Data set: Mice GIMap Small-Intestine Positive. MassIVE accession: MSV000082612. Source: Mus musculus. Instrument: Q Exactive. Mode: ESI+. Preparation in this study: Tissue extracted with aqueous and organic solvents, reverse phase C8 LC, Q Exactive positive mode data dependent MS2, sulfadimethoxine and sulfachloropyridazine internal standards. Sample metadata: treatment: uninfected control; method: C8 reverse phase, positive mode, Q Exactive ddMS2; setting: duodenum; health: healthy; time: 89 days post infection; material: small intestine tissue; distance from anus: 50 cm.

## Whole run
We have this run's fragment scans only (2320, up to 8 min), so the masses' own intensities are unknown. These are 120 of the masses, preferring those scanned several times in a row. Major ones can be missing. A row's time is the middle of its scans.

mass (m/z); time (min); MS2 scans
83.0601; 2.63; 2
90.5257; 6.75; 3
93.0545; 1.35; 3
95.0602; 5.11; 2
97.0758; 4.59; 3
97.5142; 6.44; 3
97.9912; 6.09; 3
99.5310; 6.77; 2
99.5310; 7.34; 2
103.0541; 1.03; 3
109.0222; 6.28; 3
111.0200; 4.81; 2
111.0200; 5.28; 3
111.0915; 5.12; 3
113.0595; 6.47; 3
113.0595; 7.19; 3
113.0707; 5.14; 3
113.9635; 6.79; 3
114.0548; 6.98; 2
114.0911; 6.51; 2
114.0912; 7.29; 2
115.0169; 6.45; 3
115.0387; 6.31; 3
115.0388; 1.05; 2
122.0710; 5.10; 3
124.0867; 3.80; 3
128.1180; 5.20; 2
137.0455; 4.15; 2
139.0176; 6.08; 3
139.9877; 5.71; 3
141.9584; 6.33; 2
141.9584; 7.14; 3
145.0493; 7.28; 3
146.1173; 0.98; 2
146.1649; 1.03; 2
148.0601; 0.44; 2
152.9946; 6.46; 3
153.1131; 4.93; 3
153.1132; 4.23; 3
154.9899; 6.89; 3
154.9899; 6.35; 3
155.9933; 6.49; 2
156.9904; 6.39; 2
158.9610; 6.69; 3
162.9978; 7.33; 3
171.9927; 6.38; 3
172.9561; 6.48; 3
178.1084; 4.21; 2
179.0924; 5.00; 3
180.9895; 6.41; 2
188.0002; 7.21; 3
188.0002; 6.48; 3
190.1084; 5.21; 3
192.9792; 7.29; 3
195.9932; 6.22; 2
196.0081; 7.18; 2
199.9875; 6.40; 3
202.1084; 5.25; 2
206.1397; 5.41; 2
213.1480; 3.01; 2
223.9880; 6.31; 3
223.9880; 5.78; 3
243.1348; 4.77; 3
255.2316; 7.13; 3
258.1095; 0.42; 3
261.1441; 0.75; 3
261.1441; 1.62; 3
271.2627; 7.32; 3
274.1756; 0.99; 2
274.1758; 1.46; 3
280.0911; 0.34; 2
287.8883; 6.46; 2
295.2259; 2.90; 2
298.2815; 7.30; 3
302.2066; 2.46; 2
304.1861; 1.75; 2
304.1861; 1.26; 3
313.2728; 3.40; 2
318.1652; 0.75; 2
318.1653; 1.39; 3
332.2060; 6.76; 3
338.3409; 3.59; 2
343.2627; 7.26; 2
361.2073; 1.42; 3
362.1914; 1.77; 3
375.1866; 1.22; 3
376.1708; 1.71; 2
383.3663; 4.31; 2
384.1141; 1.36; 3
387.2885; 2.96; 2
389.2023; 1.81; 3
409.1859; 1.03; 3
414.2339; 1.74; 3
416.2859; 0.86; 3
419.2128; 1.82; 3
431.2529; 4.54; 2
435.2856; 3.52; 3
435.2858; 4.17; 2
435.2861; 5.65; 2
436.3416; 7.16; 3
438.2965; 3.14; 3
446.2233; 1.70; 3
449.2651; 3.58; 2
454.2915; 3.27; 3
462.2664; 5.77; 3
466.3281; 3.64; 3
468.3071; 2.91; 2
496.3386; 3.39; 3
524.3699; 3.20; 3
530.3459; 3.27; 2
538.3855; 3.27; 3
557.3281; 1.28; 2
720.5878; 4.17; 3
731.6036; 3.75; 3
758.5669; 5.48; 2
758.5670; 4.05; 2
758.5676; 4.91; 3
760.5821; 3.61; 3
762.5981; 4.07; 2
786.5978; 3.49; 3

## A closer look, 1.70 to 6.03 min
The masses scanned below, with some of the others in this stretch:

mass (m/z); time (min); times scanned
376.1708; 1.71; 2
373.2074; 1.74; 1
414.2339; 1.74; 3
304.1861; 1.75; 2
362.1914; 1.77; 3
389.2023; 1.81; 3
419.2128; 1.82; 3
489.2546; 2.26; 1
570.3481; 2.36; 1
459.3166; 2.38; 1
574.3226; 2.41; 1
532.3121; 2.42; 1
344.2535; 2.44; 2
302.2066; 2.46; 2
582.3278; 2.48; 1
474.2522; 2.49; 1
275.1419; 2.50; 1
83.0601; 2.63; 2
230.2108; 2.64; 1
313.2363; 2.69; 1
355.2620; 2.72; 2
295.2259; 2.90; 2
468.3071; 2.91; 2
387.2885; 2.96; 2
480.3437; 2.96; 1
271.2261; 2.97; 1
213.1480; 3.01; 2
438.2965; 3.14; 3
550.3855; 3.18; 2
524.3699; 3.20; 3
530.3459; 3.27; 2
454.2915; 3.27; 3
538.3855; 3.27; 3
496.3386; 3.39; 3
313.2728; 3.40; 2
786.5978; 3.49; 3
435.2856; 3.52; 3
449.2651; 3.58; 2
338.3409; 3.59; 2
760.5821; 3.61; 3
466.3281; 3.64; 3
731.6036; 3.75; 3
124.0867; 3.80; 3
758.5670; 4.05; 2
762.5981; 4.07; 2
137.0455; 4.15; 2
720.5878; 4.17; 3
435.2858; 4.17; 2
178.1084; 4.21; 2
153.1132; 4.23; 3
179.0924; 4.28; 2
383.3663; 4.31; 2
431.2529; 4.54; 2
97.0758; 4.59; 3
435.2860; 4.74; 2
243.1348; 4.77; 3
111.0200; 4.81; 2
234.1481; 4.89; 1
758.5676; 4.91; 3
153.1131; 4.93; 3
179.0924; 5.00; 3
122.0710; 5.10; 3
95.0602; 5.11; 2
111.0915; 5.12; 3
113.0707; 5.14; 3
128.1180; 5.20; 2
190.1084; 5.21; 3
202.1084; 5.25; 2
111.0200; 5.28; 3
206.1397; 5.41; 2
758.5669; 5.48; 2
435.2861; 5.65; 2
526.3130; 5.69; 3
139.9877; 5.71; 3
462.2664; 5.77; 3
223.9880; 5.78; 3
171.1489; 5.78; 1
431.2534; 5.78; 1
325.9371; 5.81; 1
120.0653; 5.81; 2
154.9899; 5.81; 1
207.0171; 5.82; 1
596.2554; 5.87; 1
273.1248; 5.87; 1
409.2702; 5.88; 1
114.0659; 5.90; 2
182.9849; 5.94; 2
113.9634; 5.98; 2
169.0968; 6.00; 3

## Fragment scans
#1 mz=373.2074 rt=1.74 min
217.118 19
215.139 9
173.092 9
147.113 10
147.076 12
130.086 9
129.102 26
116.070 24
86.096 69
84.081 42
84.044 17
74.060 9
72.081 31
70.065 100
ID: Formula C16H28N4O6 ([M+H]+), rings plus double bonds: 5. No structure assigned.
Peaks: 217.118 = C9H17N2O4+; 215.139 = C10H19N2O3+; 173.092 = C7H13N2O3+; 147.113 = C6H15N2O2+; 147.076 = C5H11N2O3+; 130.086 = C6H12NO2+; 129.102 = C6H13N2O+; 116.070 = C5H10NO2+; 86.096 = C5H12N+; 84.081 = C5H10N+; 84.044 = C4H6NO+; 74.060 = C3H8NO+; 72.081 = C4H10N+; 70.065 = C4H8N+

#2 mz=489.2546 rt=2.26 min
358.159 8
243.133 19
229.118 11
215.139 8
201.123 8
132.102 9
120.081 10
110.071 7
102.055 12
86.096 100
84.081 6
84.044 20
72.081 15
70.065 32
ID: Likely formula C21H36N4O9 ([M+H]+, ion C21H37N4O9+). (p = 0.91). Class: Polypeptides.
Peaks: 358.159 = C15H24N3O7+; 243.133 = C11H19N2O4+; 229.118 = C10H17N2O4+; 215.139 = C10H19N2O3+; 201.123 = C9H17N2O3+; 132.102 = C6H14NO2+; 120.081 = C8H10N+; 110.071 = C5H8N3+; 102.055 = C4H8NO2+; 86.096 = C5H12N+; 84.081 = C5H10N+; 84.044 = C4H6NO+; 72.081 = C4H10N+; 70.065 = C4H8N+

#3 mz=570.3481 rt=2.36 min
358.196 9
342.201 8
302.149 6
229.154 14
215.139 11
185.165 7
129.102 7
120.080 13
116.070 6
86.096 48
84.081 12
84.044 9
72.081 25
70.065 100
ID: Likely formula C27H47N5O8 ([M+H]+, ion C27H48N5O8+). (p = 0.91).
Peaks: 358.196 = C16H28N3O6+; 342.201 = C16H28N3O5+; 302.149 = C16H20N3O3+; 229.154 = C11H21N2O3+; 215.139 = C10H19N2O3+; 185.165 = C10H21N2O+; 129.102 = C6H13N2O+; 120.080 = C8H10N+; 116.070 = C5H10NO2+; 86.096 = C5H12N+; 84.081 = C5H10N+; 84.044 = C4H6NO+; 72.081 = C4H10N+; 70.065 = C4H8N+

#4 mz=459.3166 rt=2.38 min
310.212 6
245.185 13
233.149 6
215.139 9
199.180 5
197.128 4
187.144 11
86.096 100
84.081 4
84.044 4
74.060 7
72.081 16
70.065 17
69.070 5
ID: Likely formula C22H42N4O6 ([M+H]+, ion C22H43N4O6+). (p = 0.95).
Peaks: 310.212 = C16H28N3O3+; 245.185 = C12H25N2O3+; 233.149 = C10H21N2O4+; 215.139 = C10H19N2O3+; 199.180 = C11H23N2O+; 197.128 = C10H17N2O2+; 187.144 = C9H19N2O2+; 86.096 = C5H12N+; 84.044 = C4H6NO+; 74.060 = C3H8NO+; 72.081 = C4H10N+; 70.065 = C4H8N+; 69.070 = C5H9+

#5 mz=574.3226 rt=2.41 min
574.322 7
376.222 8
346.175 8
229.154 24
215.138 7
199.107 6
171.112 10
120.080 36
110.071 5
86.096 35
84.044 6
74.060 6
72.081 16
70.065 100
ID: Likely formula C29H43N5O7 ([M+H]+, ion C29H44N5O7+). (p = 0.99).
Peaks: 574.322 = precursor; 376.222 = C20H30N3O4+; 346.175 = C18H24N3O4+; 229.154 = C11H21N2O3+; 215.138 = C10H19N2O3+; 199.107 = C9H15N2O3+; 171.112 = C8H15N2O2+; 120.080 = C8H10N+; 110.071 = C5H8N3+; 86.096 = C5H12N+; 84.044 = C4H6NO+; 74.060 = C3H8NO+; 72.081 = C4H10N+; 70.065 = C4H8N+

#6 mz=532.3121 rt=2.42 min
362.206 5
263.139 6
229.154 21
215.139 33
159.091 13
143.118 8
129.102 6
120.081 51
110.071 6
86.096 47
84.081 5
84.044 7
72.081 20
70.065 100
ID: Likely formula C27H41N5O6 ([M+H]+, ion C27H42N5O6+). (p = 0.94).
Structure candidates for C27H41N5O6 [M+H]+, most likely first: CCC(C)C(NC(=O)CN)C(=O)NC(Cc1ccccc1)C(=O)N1CCCC1C(=O)NC(C(=O)O)C(C)C (in silico), p=0.18; other, p=0.82
Peaks: 362.206 = C19H28N3O4+; 263.139 = C14H19N2O3+; 229.154 = C11H21N2O3+; 215.139 = C10H19N2O3+; 159.091 = C10H11N2+; 143.118 = C7H15N2O+; 129.102 = C6H13N2O+; 120.081 = C8H10N+; 110.071 = C5H8N3+; 86.096 = C5H12N+; 84.081 = C5H10N+; 84.044 = C4H6NO+; 72.081 = C4H10N+; 70.065 = C4H8N+

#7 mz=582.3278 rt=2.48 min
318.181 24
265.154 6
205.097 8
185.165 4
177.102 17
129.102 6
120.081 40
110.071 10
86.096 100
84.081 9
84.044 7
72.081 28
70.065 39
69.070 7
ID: Likely formula C31H43N5O6 ([M+H]+, ion C31H44N5O6+). (p = 0.96).
Structure candidates for C31H43N5O6 [M+H]+, most likely first: CCC(C)C(NC(=O)C(Cc1ccccc1)NC(=O)CN)C(=O)NC(C(=O)NC(Cc1ccccc1)C(=O)O)C(C)C (in silico), p=0.20; other, p=0.80
Peaks: 318.181 = C17H24N3O3+; 265.154 = C14H21N2O3+; 205.097 = C11H13N2O2+; 177.102 = C10H13N2O+; 129.102 = C6H13N2O+; 120.081 = C8H10N+; 110.071 = C5H8N3+; 86.096 = C5H12N+; 84.081 = C5H10N+; 84.044 = C4H6NO+; 72.081 = C4H10N+; 70.065 = C4H8N+; 69.070 = C5H9+

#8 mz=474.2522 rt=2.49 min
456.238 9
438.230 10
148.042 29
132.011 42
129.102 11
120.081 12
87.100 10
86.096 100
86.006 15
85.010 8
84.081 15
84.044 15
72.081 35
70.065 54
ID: Composition C23H40NO7S+; not identified further. (p = 0.95).
Peaks: 438.230 = C23H36NO5S+ loss of 2 H2O; 148.042 = C5H10NO2S+; 132.011 = C4H6NO2S+; 120.081 = C8H10N+; 86.096 = C5H12N+; 86.006 = C3H4NS+; 85.010 = C4H5S+; 84.081 = C5H10N+; 84.044 = C4H6NO+; 72.081 = C4H10N+; 70.065 = C4H8N+

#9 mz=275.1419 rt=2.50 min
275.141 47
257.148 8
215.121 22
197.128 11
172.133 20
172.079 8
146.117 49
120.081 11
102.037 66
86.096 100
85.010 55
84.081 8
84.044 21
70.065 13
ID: Likely formula C12H22N2O3S ([M+H]+, ion C12H23N2O3S+). (p = 0.71). Class: Carboxylic acids and derivatives.
Peaks: 275.141 = precursor; 215.121 = C10H19N2OS+ loss of C2H4O2; 197.128 = C10H17N2O2+ loss of C2H6OS; 172.133 = C9H18NO2+; 172.079 = C8H14NOS+; 146.117 = C7H16NO2+; 120.081 = C8H10N+; 102.037 = C4H8NS+; 86.096 = C5H12N+; 85.010 = C4H5S+; 84.081 = C5H10N+; 84.044 = C4H6NO+; 70.065 = C4H8N+

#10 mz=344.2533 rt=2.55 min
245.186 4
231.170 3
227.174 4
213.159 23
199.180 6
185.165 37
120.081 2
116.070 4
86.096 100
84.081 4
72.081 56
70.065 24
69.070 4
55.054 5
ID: Composition C17H34N3O4+; not identified further. (p = 1.00).
Peaks: 227.174 = C12H23N2O2+; 213.159 = C11H21N2O2+; 199.180 = C11H23N2O+; 185.165 = C10H21N2O+; 116.070 = C5H10NO2+; 86.096 = C5H12N+; 72.081 = C4H10N+; 70.065 = C4H8N+; 69.070 = C5H9+; 55.054 = C4H7+

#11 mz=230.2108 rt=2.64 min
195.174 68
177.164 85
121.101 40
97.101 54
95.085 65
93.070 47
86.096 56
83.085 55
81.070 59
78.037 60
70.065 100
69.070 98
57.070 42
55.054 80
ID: Composition C13H28NO2+; not identified further. (p = 0.95).
Peaks: 195.174 = C13H23O+ loss of H2O + NH3; 177.164 = C13H21+ loss of 2 H2O + NH3; 121.101 = C9H13+; 97.101 = C7H13+; 95.085 = C7H11+; 93.070 = C7H9+; 83.085 = C6H11+; 81.070 = C6H9+; 69.070 = C5H9+; 57.070 = C4H9+; 55.054 = C4H7+

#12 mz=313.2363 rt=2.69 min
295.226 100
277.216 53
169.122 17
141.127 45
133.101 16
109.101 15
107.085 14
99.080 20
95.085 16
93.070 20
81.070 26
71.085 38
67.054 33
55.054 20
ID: Level 3: related to FA 18:2;O, with +O (+15.9949 Da). Formula C18H32O4, [M+H]+. The scaffold is a hypothesis.
Peaks: 295.226 = C18H31O3+ loss of H2O; 277.216 = C18H29O2+ loss of 2 H2O; 169.122 = C10H17O2+; 133.101 = C10H13+; 109.101 = C8H13+; 107.085 = C8H11+; 99.080 = C6H11O+; 95.085 = C7H11+; 93.070 = C7H9+; 81.070 = C6H9+; 71.085 = C5H11+; 67.054 = C5H7+; 55.054 = C4H7+

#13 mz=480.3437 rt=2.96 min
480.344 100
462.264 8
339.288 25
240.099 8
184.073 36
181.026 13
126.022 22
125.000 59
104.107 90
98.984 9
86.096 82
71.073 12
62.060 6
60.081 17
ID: Likely formula C24H50NO6P ([M+H]+, ion C24H51NO6P+). (p = 0.91).
Peaks: 480.344 = precursor; 339.288 = C21H39O3+; 240.099 = C8H19NO5P+; 184.073 = C5H15NO4P+; 181.026 = C5H10O5P+; 125.000 = C2H6O4P+; 104.107 = C5H14NO+; 98.984 = H4O4P+; 86.096 = C5H12N+; 62.060 = C2H8NO+; 60.081 = C3H10N+

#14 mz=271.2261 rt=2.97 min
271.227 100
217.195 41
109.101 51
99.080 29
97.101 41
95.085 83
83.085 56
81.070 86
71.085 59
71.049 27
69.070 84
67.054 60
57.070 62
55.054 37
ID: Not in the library, but it fragments like FA 16:1 offset by +15.9949 = +O. Likely C16H30O3, observed as [M+H]+. Suggests an extra oxygen (hydroxylated or oxidized form). Treat the relationship as a lead only.
Peaks: 271.227 = precursor; 109.101 = C8H13+; 99.080 = C6H11O+; 97.101 = C7H13+; 95.085 = C7H11+; 83.085 = C6H11+; 81.070 = C6H9+; 71.085 = C5H11+; 71.049 = C4H7O+; 69.070 = C5H9+; 67.054 = C5H7+; 57.070 = C4H9+; 55.054 = C4H7+

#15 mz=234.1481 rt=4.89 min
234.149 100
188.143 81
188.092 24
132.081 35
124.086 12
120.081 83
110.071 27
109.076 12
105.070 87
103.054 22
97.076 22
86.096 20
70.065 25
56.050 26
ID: Composition C14H20NO2+; not identified further. (p = 0.99).
Peaks: 234.149 = precursor; 188.143 = C13H18N+ loss of CH2O2; 132.081 = C9H10N+; 120.081 = C8H10N+; 105.070 = C8H9+; 103.054 = C8H7+; 86.096 = C5H12N+; 70.065 = C4H8N+; 56.050 = C3H6N+

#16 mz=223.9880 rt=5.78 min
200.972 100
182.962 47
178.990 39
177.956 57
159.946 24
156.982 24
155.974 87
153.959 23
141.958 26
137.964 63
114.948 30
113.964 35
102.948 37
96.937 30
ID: Reads as inorganic or metal-containing ion. (p = 0.80)

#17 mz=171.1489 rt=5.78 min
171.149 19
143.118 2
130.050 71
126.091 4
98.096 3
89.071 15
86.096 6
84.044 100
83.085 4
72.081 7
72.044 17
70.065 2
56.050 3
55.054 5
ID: Likely formula C9H18N2O ([M+H]+, ion C9H19N2O+). (p = 0.78).
Peaks: 171.149 = precursor; 89.071 = C3H9N2O+ loss of C6H10; 86.096 = C5H12N+ loss of C4H7NO; 84.044 = C4H6NO+ loss of C5H13N; 83.085 = C6H11+ loss of C3H8N2O; 72.081 = C4H10N+ loss of C5H9NO; 72.044 = C3H6NO+ loss of C6H13N; 55.054 = C4H7+

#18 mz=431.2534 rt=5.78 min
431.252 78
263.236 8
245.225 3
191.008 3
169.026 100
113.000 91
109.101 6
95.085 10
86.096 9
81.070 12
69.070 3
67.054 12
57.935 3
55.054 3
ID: Ion formula probably C20H41NaO6P+. This scan alone may not settle the call. (p = 0.70).
Structure candidates for C20H41O6P [M+Na]+, most likely first: CCCCCCCCCCCCCCCC1OCC(COP(=O)(O)OC)O1 (in silico), p=0.11; other, p=0.89
Peaks: 431.252 = precursor; 263.236 = C18H31O+; 109.101 = C8H13+; 95.085 = C7H11+; 81.070 = C6H9+; 67.054 = C5H7+

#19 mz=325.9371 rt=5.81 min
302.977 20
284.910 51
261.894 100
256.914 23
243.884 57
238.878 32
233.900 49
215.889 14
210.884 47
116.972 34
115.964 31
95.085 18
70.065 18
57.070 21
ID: Reads as inorganic or metal-containing ion. (p = 0.80)

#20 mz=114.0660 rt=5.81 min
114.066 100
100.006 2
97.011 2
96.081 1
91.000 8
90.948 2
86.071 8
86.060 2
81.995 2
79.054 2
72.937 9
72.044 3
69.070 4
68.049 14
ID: Composition C4H8N3O+; not identified further. This scan alone may not settle the call.

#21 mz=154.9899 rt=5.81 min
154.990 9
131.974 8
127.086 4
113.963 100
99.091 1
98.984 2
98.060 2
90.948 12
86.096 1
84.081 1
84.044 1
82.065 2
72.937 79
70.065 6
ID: Reads as inorganic or metal-containing ion. (p = 0.80)

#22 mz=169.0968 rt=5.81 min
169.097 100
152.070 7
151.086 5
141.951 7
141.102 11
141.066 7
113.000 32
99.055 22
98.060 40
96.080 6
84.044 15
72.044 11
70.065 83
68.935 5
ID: [M+H]+ of C8H12N2O2; best candidate, uncertain: Cyclo(-Ala-Pro), CC1N=C(O)C2CCCN2C1=O. (p = 0.65).
Structure candidates for C8H12N2O2 [M+H]+, most likely first: Cyclo(-Ala-Pro), CC1N=C(O)C2CCCN2C1=O, p=0.65; 3-methyl-6-prop-2-enylpiperazine-2,5-dione, C=CCC1NC(=O)C(C)NC1=O, p=0.03; other, p=0.32
Peaks: 169.097 = precursor; 152.070 = C8H10NO2+ loss of NH3; 151.086 = C8H11N2O+ loss of H2O; 141.102 = C7H13N2O+ loss of CO; 141.066 = C6H9N2O2+ loss of C2H4; 99.055 = C4H7N2O+ loss of C4H6O; 98.060 = C5H8NO+ loss of C3H5NO; 96.080 = C6H10N+ loss of C2H3NO2; 84.044 = C4H6NO+ loss of C4H7NO; 72.044 = C3H6NO+ loss of C5H7NO; 70.065 = C4H8N+ loss of C4H5NO2

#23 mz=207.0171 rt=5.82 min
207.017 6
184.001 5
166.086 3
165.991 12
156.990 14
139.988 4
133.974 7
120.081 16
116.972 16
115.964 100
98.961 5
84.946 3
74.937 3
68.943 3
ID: Reads as inorganic or metal-containing ion. (p = 0.80)

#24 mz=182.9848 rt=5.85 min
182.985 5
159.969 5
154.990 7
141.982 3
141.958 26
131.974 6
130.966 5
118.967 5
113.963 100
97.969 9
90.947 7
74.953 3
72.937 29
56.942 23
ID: Reads as inorganic or metal-containing ion. (p = 0.80)

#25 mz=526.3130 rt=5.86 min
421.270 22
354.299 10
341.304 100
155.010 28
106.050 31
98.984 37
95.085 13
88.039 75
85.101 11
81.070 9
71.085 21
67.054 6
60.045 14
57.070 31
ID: A weak lead: LPS 18:0, C24H48NO9P, [M+H]+. (p = 0.70).
Peaks: 421.270 = C21H42O6P+; 354.299 = C21H40NO3+; 341.304 = C21H41O3+; 155.010 = C3H8O5P+; 106.050 = C3H8NO3+; 98.984 = H4O4P+; 95.085 = C7H11+; 88.039 = C3H6NO2+; 85.101 = C6H13+; 81.070 = C6H9+; 71.085 = C5H11+; 67.054 = C5H7+; 60.045 = C2H6NO+; 57.070 = C4H9+

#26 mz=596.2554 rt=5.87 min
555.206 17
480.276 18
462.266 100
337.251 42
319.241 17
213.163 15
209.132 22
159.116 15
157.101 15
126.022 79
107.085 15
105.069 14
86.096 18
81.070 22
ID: Ion formula probably C26H46NO10S2+. (p = 0.90). Class: Steroids and steroid derivatives.
Peaks: 337.251 = C24H33O+; 319.241 = C24H31+; 213.163 = C16H21+; 209.132 = C16H17+; 159.116 = C12H15+; 157.101 = C12H13+; 126.022 = C2H8NO3S+; 107.085 = C8H11+; 105.069 = C8H9+; 86.096 = C5H12N+; 81.070 = C6H9+

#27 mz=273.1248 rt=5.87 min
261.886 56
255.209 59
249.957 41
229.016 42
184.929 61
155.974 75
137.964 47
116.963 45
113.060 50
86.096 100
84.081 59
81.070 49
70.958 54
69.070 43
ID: Probably not a sample metabolite as such: iron adduct ion, FeC11H25N2O2+. This scan alone may not settle the call. (p = 0.81)

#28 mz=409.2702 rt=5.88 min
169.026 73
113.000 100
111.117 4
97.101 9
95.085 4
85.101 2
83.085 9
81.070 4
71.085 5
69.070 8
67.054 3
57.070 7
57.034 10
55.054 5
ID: Likely formula C20H41O6P ([M+H]+, ion C20H42O6P+). (p = 0.90).
Structure candidates for C20H41O6P [M+H]+, most likely first: CCCCCCCCCCCCCCCC1OCC(COP(=O)(O)OC)O1 (in silico), p=0.19; other, p=0.81
Peaks: 169.026 = C4H10O5P+; 113.000 = CH6O4P+; 111.117 = C8H15+; 97.101 = C7H13+; 95.085 = C7H11+; 83.085 = C6H11+; 81.070 = C6H9+; 71.085 = C5H11+; 69.070 = C5H9+; 57.070 = C4H9+; 57.034 = C3H5O+; 55.054 = C4H7+

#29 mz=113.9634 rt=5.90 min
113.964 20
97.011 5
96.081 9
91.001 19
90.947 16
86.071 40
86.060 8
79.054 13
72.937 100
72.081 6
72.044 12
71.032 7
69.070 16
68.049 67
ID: Probably not a sample metabolite as such: iron adduct ion, FeC2H4NO+. (p = 0.97)

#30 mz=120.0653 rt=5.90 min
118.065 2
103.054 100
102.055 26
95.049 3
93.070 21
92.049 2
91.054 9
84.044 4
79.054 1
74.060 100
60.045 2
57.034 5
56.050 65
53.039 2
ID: Likely formula C4H9NO3 ([M+H]+, ion C4H10NO3+). (p = 0.97).
Structure candidates for C4H9NO3 [M+H]+, most likely first: threonine, CC(O)C(N)C(=O)O, p=0.30; O=C(O)CNCCO, p=0.07; other, p=0.63
Peaks: 102.055 = C4H8NO2+ loss of H2O; 84.044 = C4H6NO+ loss of 2 H2O; 74.060 = C3H8NO+ loss of CH2O2; 57.034 = C3H5O+ loss of CH5NO2; 56.050 = C3H6N+ loss of CH2O2 + H2O

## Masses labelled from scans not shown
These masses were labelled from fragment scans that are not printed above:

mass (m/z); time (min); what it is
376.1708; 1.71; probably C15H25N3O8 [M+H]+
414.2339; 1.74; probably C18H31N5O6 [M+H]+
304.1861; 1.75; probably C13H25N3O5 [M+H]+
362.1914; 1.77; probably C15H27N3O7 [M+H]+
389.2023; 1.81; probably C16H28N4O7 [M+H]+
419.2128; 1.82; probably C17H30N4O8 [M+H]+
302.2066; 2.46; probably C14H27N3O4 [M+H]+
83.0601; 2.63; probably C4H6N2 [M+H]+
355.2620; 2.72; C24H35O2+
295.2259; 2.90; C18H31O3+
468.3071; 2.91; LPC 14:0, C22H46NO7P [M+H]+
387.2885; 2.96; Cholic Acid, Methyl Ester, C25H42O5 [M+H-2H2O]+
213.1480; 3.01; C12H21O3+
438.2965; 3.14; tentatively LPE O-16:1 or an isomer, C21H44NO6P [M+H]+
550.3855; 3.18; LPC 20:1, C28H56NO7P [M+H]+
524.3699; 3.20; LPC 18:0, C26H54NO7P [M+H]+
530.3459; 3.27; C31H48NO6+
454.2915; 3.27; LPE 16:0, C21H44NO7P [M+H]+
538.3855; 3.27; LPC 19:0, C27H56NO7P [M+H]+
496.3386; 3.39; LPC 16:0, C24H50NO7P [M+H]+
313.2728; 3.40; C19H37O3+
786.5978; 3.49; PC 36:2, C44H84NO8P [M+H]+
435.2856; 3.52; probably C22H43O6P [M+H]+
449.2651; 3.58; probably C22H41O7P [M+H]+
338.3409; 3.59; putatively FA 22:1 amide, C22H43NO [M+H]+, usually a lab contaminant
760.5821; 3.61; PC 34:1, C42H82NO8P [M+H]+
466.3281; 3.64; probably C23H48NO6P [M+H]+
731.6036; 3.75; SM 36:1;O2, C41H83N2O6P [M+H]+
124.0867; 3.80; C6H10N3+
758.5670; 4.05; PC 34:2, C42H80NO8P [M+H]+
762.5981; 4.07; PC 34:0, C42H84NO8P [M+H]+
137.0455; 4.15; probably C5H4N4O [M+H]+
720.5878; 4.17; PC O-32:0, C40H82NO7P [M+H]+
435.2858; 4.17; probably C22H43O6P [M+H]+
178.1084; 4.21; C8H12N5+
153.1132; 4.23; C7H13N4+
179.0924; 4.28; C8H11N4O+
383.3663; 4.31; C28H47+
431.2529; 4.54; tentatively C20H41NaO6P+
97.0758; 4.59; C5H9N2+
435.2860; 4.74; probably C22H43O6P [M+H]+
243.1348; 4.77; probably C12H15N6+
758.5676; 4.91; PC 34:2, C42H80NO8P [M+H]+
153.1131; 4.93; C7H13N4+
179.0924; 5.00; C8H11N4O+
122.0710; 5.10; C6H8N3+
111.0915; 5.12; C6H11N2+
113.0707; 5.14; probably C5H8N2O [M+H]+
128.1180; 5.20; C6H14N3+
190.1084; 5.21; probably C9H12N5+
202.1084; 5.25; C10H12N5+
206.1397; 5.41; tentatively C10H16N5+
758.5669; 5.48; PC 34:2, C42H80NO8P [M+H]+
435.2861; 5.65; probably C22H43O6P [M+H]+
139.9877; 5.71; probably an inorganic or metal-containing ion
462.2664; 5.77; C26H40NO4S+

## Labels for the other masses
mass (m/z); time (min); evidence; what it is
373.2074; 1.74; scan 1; probably C16H28N4O6 [M+H]+
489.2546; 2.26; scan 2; probably C21H36N4O9 [M+H]+
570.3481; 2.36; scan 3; probably C27H47N5O8 [M+H]+
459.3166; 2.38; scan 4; probably C22H42N4O6 [M+H]+
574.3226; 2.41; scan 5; probably C29H43N5O7 [M+H]+
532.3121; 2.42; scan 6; probably C27H41N5O6 [M+H]+
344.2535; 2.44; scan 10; C17H34N3O4+
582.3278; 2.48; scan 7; probably C31H43N5O6 [M+H]+
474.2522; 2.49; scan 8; C23H40NO7S+
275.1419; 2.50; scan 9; probably C12H22N2O3S [M+H]+
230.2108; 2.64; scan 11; C13H28NO2+
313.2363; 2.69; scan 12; probably C18H32O4 [M+H]+
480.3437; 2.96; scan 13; probably C24H50NO6P [M+H]+
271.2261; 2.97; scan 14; probably C16H30O3 [M+H]+
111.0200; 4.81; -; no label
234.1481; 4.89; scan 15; C14H20NO2+
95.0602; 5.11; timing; probably [M+H-H2O]+ of the molecule that gives 113.0707 (C5H8N2O)
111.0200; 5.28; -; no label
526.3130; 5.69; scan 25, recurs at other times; tentatively LPS 18:0, C24H48NO9P [M+H]+ (perhaps background, or a peak's tail)
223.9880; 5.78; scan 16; probably an inorganic or metal-containing ion
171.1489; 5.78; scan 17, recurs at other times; probably C9H18N2O [M+H]+ (perhaps background, or a peak's tail)
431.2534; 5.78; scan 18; tentatively C20H41NaO6P+
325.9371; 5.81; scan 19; probably an inorganic or metal-containing ion
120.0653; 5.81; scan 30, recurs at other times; probably C4H9NO3 [M+H]+ (perhaps background, or a peak's tail)
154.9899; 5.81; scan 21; probably an inorganic or metal-containing ion
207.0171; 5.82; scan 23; probably an inorganic or metal-containing ion
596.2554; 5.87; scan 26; tentatively C26H46NO10S2+
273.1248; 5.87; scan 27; probably an iron adduct ion
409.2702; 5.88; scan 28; probably C20H41O6P [M+H]+
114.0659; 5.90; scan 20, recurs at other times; probably C4H8N3O+ (perhaps background, or a peak's tail)
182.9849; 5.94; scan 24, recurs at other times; probably an inorganic or metal-containing ion (perhaps background, or a peak's tail)
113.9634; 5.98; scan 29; probably an iron adduct ion
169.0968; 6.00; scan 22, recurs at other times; tentatively Cyclo(-Ala-Pro), C8H12N2O2 [M+H]+ (perhaps background, or a peak's tail)

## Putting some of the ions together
- At 5.14 min, 2 masses probably come from one molecule, C5H8N2O: 113.0707 [M+H]+ and 95.0602 [M+H-H2O]+.